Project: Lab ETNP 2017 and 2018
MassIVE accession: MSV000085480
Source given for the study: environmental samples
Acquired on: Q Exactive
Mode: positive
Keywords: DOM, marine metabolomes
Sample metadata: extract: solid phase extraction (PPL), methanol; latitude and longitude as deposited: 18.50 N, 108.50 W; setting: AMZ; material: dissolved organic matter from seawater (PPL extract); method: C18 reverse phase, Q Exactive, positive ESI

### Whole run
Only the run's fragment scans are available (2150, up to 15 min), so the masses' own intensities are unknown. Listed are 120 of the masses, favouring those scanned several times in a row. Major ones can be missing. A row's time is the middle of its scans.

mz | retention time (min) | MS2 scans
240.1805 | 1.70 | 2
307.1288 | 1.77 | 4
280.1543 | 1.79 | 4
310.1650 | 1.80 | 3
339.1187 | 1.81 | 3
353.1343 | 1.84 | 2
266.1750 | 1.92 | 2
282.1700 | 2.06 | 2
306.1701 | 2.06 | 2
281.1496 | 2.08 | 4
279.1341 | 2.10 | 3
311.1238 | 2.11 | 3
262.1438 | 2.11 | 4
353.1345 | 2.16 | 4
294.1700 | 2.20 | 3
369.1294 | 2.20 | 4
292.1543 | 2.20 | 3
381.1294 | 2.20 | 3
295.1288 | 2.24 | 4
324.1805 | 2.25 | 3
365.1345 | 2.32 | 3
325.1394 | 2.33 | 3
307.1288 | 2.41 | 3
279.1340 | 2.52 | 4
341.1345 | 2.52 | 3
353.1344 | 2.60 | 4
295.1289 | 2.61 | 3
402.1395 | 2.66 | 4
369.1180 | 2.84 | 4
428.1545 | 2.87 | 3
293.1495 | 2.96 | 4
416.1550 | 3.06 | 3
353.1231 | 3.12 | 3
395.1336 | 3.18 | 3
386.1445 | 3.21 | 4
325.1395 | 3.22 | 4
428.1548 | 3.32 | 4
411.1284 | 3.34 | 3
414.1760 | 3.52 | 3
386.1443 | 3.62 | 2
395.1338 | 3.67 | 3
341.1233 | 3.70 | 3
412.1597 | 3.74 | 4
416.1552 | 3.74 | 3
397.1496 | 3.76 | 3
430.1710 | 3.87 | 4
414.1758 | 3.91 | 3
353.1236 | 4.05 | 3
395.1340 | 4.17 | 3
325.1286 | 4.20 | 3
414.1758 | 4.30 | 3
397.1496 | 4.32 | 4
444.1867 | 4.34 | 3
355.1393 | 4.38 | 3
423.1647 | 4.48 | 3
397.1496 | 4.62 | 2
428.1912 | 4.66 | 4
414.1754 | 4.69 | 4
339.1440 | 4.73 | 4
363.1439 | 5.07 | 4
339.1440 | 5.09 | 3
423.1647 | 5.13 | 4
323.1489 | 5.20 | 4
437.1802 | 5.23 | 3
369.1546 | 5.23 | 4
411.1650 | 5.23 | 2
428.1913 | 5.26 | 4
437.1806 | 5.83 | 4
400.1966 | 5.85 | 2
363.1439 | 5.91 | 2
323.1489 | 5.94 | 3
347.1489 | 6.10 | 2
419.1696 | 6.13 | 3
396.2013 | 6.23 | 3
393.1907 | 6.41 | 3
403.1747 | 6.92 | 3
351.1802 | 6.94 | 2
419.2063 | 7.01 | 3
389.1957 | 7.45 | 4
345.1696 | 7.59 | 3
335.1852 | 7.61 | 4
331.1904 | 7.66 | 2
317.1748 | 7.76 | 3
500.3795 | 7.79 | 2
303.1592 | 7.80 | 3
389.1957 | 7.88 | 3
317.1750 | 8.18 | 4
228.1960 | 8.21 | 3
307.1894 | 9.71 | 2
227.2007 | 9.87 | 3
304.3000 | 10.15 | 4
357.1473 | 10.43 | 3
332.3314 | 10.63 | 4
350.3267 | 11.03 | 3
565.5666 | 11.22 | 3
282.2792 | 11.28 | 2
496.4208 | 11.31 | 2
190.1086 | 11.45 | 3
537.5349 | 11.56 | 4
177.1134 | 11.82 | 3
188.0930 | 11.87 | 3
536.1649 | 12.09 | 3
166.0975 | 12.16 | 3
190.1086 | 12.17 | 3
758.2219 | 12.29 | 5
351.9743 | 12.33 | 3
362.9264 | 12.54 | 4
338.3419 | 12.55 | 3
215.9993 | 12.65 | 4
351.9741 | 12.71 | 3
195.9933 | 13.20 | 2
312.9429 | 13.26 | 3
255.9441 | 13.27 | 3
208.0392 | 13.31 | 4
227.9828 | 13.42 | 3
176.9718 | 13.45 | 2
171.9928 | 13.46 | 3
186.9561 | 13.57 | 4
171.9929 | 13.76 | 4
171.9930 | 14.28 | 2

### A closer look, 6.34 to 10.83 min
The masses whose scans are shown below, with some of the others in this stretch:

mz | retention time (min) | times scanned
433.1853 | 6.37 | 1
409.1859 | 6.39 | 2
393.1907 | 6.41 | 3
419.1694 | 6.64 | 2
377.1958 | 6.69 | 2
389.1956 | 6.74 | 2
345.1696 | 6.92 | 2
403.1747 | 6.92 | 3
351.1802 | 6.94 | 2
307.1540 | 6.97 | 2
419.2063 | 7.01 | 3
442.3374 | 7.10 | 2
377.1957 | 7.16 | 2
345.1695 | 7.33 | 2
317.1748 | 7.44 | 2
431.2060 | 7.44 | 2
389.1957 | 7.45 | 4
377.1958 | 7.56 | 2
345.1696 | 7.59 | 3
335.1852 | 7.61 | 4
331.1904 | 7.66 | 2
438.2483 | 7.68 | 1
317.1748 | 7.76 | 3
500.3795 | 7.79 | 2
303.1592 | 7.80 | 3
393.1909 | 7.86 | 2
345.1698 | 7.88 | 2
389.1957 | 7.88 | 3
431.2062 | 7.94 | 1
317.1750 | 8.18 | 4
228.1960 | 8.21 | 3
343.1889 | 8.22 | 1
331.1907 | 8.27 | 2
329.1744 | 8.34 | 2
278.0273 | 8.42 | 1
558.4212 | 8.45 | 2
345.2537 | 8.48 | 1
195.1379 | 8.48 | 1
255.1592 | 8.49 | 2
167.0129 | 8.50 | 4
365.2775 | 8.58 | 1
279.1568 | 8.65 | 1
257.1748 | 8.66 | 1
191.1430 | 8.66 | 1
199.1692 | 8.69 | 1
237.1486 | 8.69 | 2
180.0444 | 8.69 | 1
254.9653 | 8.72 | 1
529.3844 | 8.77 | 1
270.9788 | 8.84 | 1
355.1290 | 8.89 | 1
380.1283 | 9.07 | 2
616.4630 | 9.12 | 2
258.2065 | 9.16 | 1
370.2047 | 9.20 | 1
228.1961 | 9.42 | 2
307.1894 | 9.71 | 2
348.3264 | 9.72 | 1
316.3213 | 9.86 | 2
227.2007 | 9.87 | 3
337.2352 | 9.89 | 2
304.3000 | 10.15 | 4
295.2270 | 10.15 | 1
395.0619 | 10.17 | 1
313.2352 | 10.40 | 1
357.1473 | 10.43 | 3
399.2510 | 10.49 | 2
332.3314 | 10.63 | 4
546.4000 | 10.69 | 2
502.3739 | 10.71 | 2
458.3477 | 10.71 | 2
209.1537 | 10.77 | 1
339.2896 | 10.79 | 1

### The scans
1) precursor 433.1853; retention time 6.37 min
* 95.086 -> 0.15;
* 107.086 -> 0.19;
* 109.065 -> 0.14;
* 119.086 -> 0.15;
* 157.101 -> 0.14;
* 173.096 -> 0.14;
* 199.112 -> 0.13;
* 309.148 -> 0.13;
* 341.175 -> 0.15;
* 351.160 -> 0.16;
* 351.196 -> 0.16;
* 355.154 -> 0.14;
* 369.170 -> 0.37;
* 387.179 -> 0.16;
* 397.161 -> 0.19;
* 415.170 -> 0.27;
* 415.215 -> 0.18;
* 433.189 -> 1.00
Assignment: The ion is C23H29O8+.
Fragment ions:
- 433.189 = C23H29O8+ precursor
- 387.179 = C22H27O6+
- 369.170 = C22H25O5+
- 355.154 = C21H23O5+
- 351.160 = C22H23O4+
- 341.175 = C21H25O4+
- 309.148 = C20H21O3+
- 199.112 = C14H15O+
- 173.096 = C12H13O+
- 157.101 = C12H13+
- 119.086 = C9H11+
- 109.065 = C7H9O+
- 107.086 = C8H11+
- 95.086 = C7H11+

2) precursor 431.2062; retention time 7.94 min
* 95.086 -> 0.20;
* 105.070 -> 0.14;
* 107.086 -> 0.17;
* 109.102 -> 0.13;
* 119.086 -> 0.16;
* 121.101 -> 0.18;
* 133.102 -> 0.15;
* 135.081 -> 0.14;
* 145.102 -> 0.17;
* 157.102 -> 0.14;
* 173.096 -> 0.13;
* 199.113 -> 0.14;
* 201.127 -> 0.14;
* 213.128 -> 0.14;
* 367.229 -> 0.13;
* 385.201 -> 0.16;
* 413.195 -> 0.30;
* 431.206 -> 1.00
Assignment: The ion is C24H31O7+.
Fragment ions:
- 431.206 = C24H31O7+ precursor
- 413.195 = C24H29O6+
- 385.201 = C23H29O5+
- 213.128 = C15H17O+
- 201.127 = C14H17O+
- 199.113 = C14H15O+
- 173.096 = C12H13O+
- 157.102 = C12H13+
- 145.102 = C11H13+
- 135.081 = C9H11O+
- 133.102 = C10H13+
- 121.101 = C9H13+
- 119.086 = C9H11+
- 109.102 = C8H13+
- 107.086 = C8H11+
- 105.070 = C8H9+
- 95.086 = C7H11+

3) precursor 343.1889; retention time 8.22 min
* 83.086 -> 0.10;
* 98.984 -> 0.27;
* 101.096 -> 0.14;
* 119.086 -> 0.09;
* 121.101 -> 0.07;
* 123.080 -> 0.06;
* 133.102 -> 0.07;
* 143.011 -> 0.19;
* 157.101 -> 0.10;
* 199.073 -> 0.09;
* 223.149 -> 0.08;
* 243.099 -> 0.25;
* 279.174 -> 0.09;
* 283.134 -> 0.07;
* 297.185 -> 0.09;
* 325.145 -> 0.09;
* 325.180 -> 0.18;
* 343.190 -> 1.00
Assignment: Tentatively bis(2-butoxyethyl) 2-hydroxyethyl phosphate, CCCCOCCOP(=O)(OCCO)OCCOCCCC or a related isomer (C14H31O7P, [M+H]+).
Candidates for C14H31O7P [M+H]+, with the chance of each:
- bis(2-butoxyethyl) 2-hydroxyethyl phosphate, CCCCOCCOP(=O)(OCCO)OCCOCCCC: 0.22
- none of these: 0.78
Fragment ions:
- 343.190 = C14H32O7P+ precursor
- 243.099 = C8H20O6P+
- 199.073 = C6H16O5P+
- 157.101 = C12H13+
- 143.011 = C2H8O5P+
- 133.102 = C10H13+
- 123.080 = C8H11O+
- 121.101 = C9H13+
- 119.086 = C9H11+
- 101.096 = C6H13O+
- 98.984 = H4O4P+
- 83.086 = C6H11+

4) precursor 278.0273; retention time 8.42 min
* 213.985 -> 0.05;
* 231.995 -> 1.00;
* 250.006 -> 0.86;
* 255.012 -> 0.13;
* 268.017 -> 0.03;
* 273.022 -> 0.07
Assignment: Likely metal adduct ion.

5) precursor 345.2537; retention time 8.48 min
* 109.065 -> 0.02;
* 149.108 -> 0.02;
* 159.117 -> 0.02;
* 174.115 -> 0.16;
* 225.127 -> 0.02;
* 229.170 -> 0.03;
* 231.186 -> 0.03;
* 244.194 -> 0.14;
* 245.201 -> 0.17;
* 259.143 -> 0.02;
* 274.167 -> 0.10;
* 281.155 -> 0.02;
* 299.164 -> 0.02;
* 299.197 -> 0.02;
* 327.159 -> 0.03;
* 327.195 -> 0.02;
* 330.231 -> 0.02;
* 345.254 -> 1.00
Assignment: The ion is C21H33N2O2+. A better scan would help confirm this.
Fragment ions:
- 345.254 = C21H33N2O2+ precursor
- 330.231 = C20H30N2O2+•
- 274.167 = C16H22N2O2+•
- 259.143 = C15H19N2O2+
- 245.201 = C16H25N2+
- 244.194 = C16H24N2+•
- 231.186 = C15H23N2+
- 229.170 = C15H21N2+
- 174.115 = C11H14N2+•
- 159.117 = C12H15+
- 149.108 = C9H13N2+
- 109.065 = C7H9O+

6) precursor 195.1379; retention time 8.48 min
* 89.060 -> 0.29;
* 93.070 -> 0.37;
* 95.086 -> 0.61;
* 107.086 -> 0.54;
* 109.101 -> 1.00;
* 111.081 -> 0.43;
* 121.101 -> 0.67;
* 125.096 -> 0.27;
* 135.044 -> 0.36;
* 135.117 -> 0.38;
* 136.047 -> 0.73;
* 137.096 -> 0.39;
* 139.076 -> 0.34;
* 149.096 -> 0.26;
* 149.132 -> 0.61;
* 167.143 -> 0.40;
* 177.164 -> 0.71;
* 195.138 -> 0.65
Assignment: C12H19O2+; most likely C12H18O2 as [M+H]+. No structure assigned.
Fragment ions:
- 195.138 = C12H19O2+ precursor
- 167.143 = C11H19O+
- 149.132 = C11H17+
- 149.096 = C10H13O+
- 139.076 = C8H11O2+
- 137.096 = C9H13O+
- 135.117 = C10H15+
- 125.096 = C8H13O+
- 121.101 = C9H13+
- 111.081 = C7H11O+
- 109.101 = C8H13+
- 107.086 = C8H11+
- 95.086 = C7H11+
- 93.070 = C7H9+

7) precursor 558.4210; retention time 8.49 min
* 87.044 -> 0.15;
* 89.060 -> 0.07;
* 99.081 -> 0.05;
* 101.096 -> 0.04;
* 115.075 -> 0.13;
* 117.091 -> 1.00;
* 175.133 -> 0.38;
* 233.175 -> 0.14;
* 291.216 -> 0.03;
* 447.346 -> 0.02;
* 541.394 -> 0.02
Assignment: [M+NH4]+ of C27H56O10; best candidate, uncertain: PPG (9), CC(O)COC(C)COC(C)COC(C)COC(C)COC(C)COC(C)COC(C)COC(C)CO.
Candidates for C27H56O10 [M+NH4]+, with the chance of each:
- PPG (9), CC(O)COC(C)COC(C)COC(C)COC(C)COC(C)COC(C)COC(C)COC(C)CO: 0.66
- none of these: 0.34
Fragment ions:
- 233.175 = C12H25O4+
- 175.133 = C9H19O3+
- 117.091 = C6H13O2+
- 115.075 = C6H11O2+
- 101.096 = C6H13O+
- 99.081 = C6H11O+
- 89.060 = C4H9O2+
- 87.044 = C4H7O2+

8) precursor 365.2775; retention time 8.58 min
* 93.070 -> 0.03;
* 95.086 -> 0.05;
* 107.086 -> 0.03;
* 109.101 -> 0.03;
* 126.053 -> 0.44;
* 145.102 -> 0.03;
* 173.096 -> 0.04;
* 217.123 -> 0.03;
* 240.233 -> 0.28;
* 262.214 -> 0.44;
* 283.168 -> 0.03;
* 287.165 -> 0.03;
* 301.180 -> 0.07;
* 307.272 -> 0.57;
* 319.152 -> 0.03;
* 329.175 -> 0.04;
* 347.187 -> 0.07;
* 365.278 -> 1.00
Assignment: [M+Na]+ of C19H38N2O3; probably Lauramidopropyl betaine, CCCCCCCCCCCC(=O)NCCC[N+](C)(C)CC(=O)[O-] or a near isomer.
Fragment ions:
- 365.278 = C19H38N2NaO3+ precursor
- 307.272 = C17H36N2NaO+
- 262.214 = C15H29NNaO+
- 240.233 = C15H30NO+
- 173.096 = C12H13O+
- 145.102 = C11H13+
- 126.053 = C4H9NNaO2+
- 109.101 = C8H13+
- 107.086 = C8H11+
- 95.086 = C7H11+
- 93.070 = C7H9+

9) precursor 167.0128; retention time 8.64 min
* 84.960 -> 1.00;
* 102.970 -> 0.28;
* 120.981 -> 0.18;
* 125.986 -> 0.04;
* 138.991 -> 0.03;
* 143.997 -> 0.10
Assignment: Likely inorganic or metal-containing ion.

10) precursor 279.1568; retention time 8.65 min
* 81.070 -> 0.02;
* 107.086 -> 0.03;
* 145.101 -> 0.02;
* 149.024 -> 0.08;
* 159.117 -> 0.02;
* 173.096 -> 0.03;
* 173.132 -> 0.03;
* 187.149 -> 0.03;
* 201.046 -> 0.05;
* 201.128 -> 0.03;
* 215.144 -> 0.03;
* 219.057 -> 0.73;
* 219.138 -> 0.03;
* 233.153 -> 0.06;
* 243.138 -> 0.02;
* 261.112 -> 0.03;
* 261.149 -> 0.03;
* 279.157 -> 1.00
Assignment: The ion is C14H24NaO4+. This ion alone may not settle the call.

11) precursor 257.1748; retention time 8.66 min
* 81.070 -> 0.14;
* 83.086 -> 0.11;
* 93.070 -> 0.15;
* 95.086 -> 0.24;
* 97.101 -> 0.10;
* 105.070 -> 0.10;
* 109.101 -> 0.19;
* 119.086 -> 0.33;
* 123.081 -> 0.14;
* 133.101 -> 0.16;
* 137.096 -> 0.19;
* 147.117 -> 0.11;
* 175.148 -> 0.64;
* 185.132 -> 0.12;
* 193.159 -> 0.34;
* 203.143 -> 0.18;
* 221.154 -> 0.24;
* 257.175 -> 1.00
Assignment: Tentatively the lipid FA 14:2;O2 (C14H24O4, [M+H]+).
Fragment ions:
- 257.175 = C14H25O4+ precursor
- 221.154 = C14H21O2+
- 203.143 = C14H19O+
- 193.159 = C13H21O+
- 185.132 = C14H17+
- 175.148 = C13H19+
- 147.117 = C11H15+
- 137.096 = C9H13O+
- 133.101 = C10H13+
- 123.081 = C8H11O+
- 119.086 = C9H11+
- 109.101 = C8H13+
- 105.070 = C8H9+
- 97.101 = C7H13+
- 95.086 = C7H11+
- 93.070 = C7H9+
- 83.086 = C6H11+
- 81.070 = C6H9+

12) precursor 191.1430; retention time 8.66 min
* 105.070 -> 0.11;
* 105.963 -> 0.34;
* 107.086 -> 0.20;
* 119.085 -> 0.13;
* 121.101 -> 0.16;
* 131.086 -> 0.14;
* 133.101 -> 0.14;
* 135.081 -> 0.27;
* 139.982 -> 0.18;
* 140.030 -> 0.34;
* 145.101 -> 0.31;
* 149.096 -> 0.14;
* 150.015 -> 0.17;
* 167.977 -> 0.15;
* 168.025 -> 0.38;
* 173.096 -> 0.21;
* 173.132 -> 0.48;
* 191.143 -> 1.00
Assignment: Best ion formula, uncertain: C13H19O+.
Fragment ions:
- 191.143 = C13H19O+ precursor
- 173.132 = C13H17+
- 149.096 = C10H13O+
- 145.101 = C11H13+
- 135.081 = C9H11O+
- 133.101 = C10H13+
- 131.086 = C10H11+
- 121.101 = C9H13+
- 119.085 = C9H11+
- 107.086 = C8H11+
- 105.070 = C8H9+

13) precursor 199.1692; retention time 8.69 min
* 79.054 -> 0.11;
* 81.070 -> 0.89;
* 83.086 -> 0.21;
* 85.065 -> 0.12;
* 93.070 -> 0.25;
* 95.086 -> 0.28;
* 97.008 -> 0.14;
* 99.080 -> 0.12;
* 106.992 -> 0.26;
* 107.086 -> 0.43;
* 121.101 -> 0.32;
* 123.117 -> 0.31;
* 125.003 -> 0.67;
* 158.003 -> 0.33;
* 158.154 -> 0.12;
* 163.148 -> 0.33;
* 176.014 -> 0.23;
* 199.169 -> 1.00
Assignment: C12H23O2+; most likely C12H22O2 as [M+H]+. No structure assigned.
Fragment ions:
- 199.169 = C12H23O2+ precursor
- 163.148 = C12H19+
- 123.117 = C9H15+
- 121.101 = C9H13+
- 107.086 = C8H11+
- 99.080 = C6H11O+
- 95.086 = C7H11+
- 93.070 = C7H9+
- 85.065 = C5H9O+
- 83.086 = C6H11+
- 81.070 = C6H9+
- 79.054 = C6H7+

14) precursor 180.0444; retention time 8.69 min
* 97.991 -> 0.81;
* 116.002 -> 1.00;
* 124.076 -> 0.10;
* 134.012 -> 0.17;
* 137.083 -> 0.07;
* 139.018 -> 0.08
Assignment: Probably not a sample metabolite as such: calcium adduct ion, CaC6H10N3O+.

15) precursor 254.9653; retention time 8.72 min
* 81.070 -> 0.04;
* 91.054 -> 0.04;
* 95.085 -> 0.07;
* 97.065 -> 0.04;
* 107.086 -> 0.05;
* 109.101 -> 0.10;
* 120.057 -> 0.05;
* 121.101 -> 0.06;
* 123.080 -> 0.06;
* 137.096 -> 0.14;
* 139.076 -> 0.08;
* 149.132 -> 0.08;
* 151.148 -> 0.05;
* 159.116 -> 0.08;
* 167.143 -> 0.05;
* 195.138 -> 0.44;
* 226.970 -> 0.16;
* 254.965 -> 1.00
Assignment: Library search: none. Formula: undetermined. Precursor loses CO to 226.970.

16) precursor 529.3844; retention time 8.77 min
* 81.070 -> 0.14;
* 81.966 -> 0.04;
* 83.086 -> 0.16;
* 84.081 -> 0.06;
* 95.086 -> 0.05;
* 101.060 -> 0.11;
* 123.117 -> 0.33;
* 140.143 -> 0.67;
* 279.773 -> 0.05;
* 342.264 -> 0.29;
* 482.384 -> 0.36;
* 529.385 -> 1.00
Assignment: C28H53N2O7+; most likely C28H52N2O7 as [M+H]+. No structure assigned.
Fragment ions:
- 529.385 = C28H53N2O7+ precursor
- 342.264 = C19H36NO4+
- 140.143 = C9H18N+
- 123.117 = C9H15+
- 101.060 = C5H9O2+
- 95.086 = C7H11+
- 84.081 = C5H10N+
- 83.086 = C6H11+
- 81.070 = C6H9+

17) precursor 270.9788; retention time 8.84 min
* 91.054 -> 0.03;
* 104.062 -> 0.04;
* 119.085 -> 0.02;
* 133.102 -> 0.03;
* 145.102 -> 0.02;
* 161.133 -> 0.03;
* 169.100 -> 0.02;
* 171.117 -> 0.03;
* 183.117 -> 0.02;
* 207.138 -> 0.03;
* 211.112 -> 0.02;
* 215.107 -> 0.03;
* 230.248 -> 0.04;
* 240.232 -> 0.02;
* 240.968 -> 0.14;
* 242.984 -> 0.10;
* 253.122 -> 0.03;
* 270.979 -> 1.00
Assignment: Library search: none. Formula: undetermined. Precursor loses CO to 242.984, CH2O to 240.968.

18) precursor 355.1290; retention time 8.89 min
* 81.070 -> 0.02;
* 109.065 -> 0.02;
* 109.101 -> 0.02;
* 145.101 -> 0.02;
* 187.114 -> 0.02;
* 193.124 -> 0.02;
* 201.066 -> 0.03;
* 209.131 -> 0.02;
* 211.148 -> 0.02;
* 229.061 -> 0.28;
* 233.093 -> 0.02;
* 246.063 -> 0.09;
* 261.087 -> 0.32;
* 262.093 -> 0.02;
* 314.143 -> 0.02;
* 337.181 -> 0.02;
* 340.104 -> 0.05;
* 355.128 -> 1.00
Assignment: C19H19N2O5+; most likely C19H18N2O5 as [M+H]+. No structure assigned.
Fragment ions:
- 355.128 = C19H19N2O5+ precursor
- 261.087 = C13H13N2O4+
- 246.063 = C12H10N2O4+•
- 233.093 = C12H13N2O3+
- 229.061 = C12H9N2O3+
- 211.148 = C16H19+
- 201.066 = C11H9N2O2+
- 145.101 = C11H13+
- 109.101 = C8H13+
- 109.065 = C7H9O+
- 81.070 = C6H9+

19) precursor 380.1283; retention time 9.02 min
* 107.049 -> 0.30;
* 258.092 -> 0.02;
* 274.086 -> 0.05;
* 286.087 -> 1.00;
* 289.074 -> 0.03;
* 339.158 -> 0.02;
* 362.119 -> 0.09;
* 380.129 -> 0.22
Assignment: C25H18NO3+; most likely C25H17NO3 as [M+H]+. No structure assigned.
Fragment ions:
- 380.129 = C25H18NO3+ precursor
- 362.119 = C25H16NO2+
- 286.087 = C19H12NO2+
- 274.086 = C18H12NO2+
- 107.049 = C7H7O+

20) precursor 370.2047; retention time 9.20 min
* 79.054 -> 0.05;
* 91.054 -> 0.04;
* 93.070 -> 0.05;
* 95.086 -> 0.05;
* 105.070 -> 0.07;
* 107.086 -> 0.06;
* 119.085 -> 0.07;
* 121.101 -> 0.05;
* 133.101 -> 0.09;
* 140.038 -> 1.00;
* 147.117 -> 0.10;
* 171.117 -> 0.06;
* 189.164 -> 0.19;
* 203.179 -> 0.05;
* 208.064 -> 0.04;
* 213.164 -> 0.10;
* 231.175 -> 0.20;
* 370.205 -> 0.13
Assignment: The ion is C19H32NO4S+.
Fragment ions:
- 370.205 = C19H32NO4S+ precursor
- 231.175 = C16H23O+
- 213.164 = C16H21+
- 208.064 = C7H14NO4S+
- 203.179 = C15H23+
- 189.164 = C14H21+
- 171.117 = C13H15+
- 147.117 = C11H15+
- 140.038 = C3H10NO3S+
- 133.101 = C10H13+
- 121.101 = C9H13+
- 119.085 = C9H11+
- 107.086 = C8H11+
- 105.070 = C8H9+
- 95.086 = C7H11+
- 93.070 = C7H9+
- 91.054 = C7H7+
- 79.054 = C6H7+

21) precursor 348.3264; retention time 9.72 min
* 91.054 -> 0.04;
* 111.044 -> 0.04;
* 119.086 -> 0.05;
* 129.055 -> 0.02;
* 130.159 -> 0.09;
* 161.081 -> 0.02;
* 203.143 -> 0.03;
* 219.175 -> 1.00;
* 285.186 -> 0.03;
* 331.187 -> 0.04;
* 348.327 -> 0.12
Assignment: The ion is C23H42NO+. Likely class: Benzene and substituted derivatives.
Fragment ions:
- 348.327 = C23H42NO+ precursor
- 219.175 = C15H23O+
- 130.159 = C8H20N+
- 119.086 = C9H11+
- 91.054 = C7H7+

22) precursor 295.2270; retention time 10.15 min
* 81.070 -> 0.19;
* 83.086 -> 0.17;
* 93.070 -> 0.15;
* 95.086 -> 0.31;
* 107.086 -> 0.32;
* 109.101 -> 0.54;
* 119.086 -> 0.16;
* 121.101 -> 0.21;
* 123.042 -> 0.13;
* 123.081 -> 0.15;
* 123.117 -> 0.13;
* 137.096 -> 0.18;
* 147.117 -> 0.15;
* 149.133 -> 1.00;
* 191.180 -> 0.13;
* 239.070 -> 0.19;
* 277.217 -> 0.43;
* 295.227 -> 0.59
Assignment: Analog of 1-methyl-4-(6-methylhept-5-en-2-yl)-2,3-dioxabicyclo[2.2.2]oct-5-ene (CC(C)=CCCC(C)C12C=CC(C)(CC1)OO2); mass difference +58.0419, +C3H6O. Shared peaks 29, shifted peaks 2. Formula C18H30O3, [M+H]+. The link is tentative.
Fragment ions:
- 295.227 = C18H31O3+ precursor
- 277.217 = C18H29O2+
- 191.180 = C14H23+
- 149.133 = C11H17+
- 147.117 = C11H15+
- 137.096 = C9H13O+
- 123.117 = C9H15+
- 123.081 = C8H11O+
- 121.101 = C9H13+
- 119.086 = C9H11+
- 109.101 = C8H13+
- 107.086 = C8H11+
- 95.086 = C7H11+
- 93.070 = C7H9+
- 83.086 = C6H11+
- 81.070 = C6H9+

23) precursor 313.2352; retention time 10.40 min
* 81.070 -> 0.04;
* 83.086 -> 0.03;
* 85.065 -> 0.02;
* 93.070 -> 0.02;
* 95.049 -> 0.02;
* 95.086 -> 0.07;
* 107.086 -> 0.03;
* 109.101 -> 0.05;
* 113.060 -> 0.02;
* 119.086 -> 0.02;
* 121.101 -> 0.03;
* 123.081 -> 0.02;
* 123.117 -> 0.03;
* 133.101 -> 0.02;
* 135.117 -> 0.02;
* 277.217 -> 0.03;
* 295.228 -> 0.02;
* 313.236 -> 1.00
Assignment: C16H34NaO4+; most likely C16H34O4 as [M+Na]+. No structure assigned. This ion alone may not settle the call.
Fragment ions:
- 313.236 = C16H34NaO4+ precursor
- 135.117 = C10H15+
- 133.101 = C10H13+
- 123.117 = C9H15+
- 123.081 = C8H11O+
- 121.101 = C9H13+
- 119.086 = C9H11+
- 113.060 = C6H9O2+
- 109.101 = C8H13+
- 107.086 = C8H11+
- 95.086 = C7H11+
- 95.049 = C6H7O+
- 93.070 = C7H9+
- 85.065 = C5H9O+
- 83.086 = C6H11+
- 81.070 = C6H9+

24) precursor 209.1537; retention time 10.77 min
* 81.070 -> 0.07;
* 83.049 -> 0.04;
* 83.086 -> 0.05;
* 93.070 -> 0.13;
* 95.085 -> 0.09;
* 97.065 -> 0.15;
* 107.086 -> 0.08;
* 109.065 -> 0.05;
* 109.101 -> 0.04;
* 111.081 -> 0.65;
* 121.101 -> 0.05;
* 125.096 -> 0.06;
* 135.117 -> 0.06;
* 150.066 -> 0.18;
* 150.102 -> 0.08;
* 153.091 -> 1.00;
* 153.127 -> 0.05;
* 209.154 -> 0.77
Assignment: The ion is C13H21O2+.
Fragment ions:
- 209.154 = C13H21O2+ precursor
- 153.127 = C10H17O+
- 153.091 = C9H13O2+
- 135.117 = C10H15+
- 125.096 = C8H13O+
- 121.101 = C9H13+
- 111.081 = C7H11O+
- 109.101 = C8H13+
- 109.065 = C7H9O+
- 107.086 = C8H11+
- 97.065 = C6H9O+
- 95.085 = C7H11+
- 93.070 = C7H9+
- 83.086 = C6H11+
- 83.049 = C5H7O+
- 81.070 = C6H9+

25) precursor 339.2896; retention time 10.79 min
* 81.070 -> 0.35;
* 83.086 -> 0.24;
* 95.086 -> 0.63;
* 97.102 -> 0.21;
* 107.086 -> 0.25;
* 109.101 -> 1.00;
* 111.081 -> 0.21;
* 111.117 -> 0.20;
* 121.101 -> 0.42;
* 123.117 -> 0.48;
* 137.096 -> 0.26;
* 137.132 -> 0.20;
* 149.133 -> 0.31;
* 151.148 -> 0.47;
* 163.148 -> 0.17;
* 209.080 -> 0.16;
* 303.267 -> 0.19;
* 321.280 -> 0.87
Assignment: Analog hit: FA 20:2 | [M+H]+ | delta +30.0106 | +CH2O. 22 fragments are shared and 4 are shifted. That gives C21H38O3 ([M+H]+). The scaffold is a hypothesis.
Fragment ions:
- 321.280 = C21H37O2+
- 303.267 = C21H35O+
- 163.148 = C12H19+
- 151.148 = C11H19+
- 149.133 = C11H17+
- 137.132 = C10H17+
- 137.096 = C9H13O+
- 123.117 = C9H15+
- 121.101 = C9H13+
- 111.117 = C8H15+
- 111.081 = C7H11O+
- 109.101 = C8H13+
- 107.086 = C8H11+
- 97.102 = C7H13+
- 95.086 = C7H11+
- 83.086 = C6H11+
- 81.070 = C6H9+

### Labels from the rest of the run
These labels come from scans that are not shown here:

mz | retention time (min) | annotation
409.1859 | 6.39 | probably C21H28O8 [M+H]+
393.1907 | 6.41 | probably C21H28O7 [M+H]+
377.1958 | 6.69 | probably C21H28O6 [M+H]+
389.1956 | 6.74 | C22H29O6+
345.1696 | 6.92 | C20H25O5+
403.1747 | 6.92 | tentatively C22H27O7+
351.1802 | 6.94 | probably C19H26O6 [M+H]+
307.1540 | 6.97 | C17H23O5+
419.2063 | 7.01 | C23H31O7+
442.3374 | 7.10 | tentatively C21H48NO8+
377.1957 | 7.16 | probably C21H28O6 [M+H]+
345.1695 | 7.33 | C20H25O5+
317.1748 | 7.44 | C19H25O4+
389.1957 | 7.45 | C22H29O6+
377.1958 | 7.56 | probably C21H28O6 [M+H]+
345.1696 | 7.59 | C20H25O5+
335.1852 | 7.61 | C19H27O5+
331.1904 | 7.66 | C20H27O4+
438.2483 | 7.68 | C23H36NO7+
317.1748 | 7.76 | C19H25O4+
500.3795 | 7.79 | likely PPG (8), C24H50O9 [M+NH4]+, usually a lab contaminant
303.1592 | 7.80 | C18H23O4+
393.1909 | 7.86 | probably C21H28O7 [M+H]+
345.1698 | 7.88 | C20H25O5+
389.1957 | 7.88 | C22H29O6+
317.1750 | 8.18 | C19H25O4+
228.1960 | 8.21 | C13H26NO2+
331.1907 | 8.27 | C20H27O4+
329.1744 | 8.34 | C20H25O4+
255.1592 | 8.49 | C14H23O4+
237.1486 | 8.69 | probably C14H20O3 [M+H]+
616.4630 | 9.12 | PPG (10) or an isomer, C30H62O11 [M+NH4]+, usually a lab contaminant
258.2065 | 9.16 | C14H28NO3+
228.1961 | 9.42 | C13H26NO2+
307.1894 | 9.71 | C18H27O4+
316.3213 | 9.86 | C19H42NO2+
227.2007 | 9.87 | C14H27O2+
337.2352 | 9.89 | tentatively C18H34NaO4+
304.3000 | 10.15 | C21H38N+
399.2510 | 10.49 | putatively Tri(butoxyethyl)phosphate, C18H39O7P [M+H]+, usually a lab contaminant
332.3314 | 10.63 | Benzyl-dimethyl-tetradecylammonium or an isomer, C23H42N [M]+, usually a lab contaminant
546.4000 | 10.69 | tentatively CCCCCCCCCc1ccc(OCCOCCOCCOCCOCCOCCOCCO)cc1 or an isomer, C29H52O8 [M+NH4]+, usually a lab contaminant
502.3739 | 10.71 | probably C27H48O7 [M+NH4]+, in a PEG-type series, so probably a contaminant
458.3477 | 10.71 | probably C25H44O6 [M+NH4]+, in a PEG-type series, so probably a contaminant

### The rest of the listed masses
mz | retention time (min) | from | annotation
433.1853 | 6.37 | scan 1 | C23H29O8+
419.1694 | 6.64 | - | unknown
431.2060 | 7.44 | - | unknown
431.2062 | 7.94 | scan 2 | C24H31O7+
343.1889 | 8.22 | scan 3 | tentatively bis(2-butoxyethyl) 2-hydroxyethyl phosphate or an isomer, C14H31O7P [M+H]+, usually a lab contaminant
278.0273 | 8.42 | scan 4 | probably a metal adduct ion
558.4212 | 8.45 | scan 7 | tentatively PPG (9), C27H56O10 [M+NH4]+, usually a lab contaminant
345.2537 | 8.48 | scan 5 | probably C21H33N2O2+
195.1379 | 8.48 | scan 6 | probably C12H18O2 [M+H]+
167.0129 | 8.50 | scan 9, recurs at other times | probably an inorganic or metal-containing ion (perhaps background, or a peak's tail)
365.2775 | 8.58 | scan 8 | likely Lauramidopropyl betaine or an isomer, C19H38N2O3 [M+Na]+, usually a lab contaminant
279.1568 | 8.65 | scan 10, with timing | probably [M+Na]+ of the molecule that gives 257.1748 (tentatively FA 14:2;O2)
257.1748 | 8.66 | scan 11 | tentatively FA 14:2;O2, C14H24O4 [M+H]+
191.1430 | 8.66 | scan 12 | tentatively C13H19O+
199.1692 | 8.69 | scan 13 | probably C12H22O2 [M+H]+
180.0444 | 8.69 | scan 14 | probably a calcium adduct ion
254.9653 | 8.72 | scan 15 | unknown
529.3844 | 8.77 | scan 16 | probably C28H52N2O7 [M+H]+
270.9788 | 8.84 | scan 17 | unknown
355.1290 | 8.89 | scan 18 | probably C19H18N2O5 [M+H]+
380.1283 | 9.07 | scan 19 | probably C25H17NO3 [M+H]+
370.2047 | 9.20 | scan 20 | C19H32NO4S+
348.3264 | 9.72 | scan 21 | C23H42NO+
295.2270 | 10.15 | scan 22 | probably C18H30O3 [M+H]+
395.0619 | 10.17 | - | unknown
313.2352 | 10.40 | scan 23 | probably C16H34O4 [M+Na]+
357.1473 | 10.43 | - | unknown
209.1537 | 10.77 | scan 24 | C13H21O2+
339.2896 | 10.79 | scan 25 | probably C21H38O3 [M+H]+

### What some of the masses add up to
- At 8.66 min, 2 masses probably come from one molecule, tentatively FA 14:2;O2 (C14H24O4): 257.1748 [M+H]+ and 279.1568 [M+Na]+.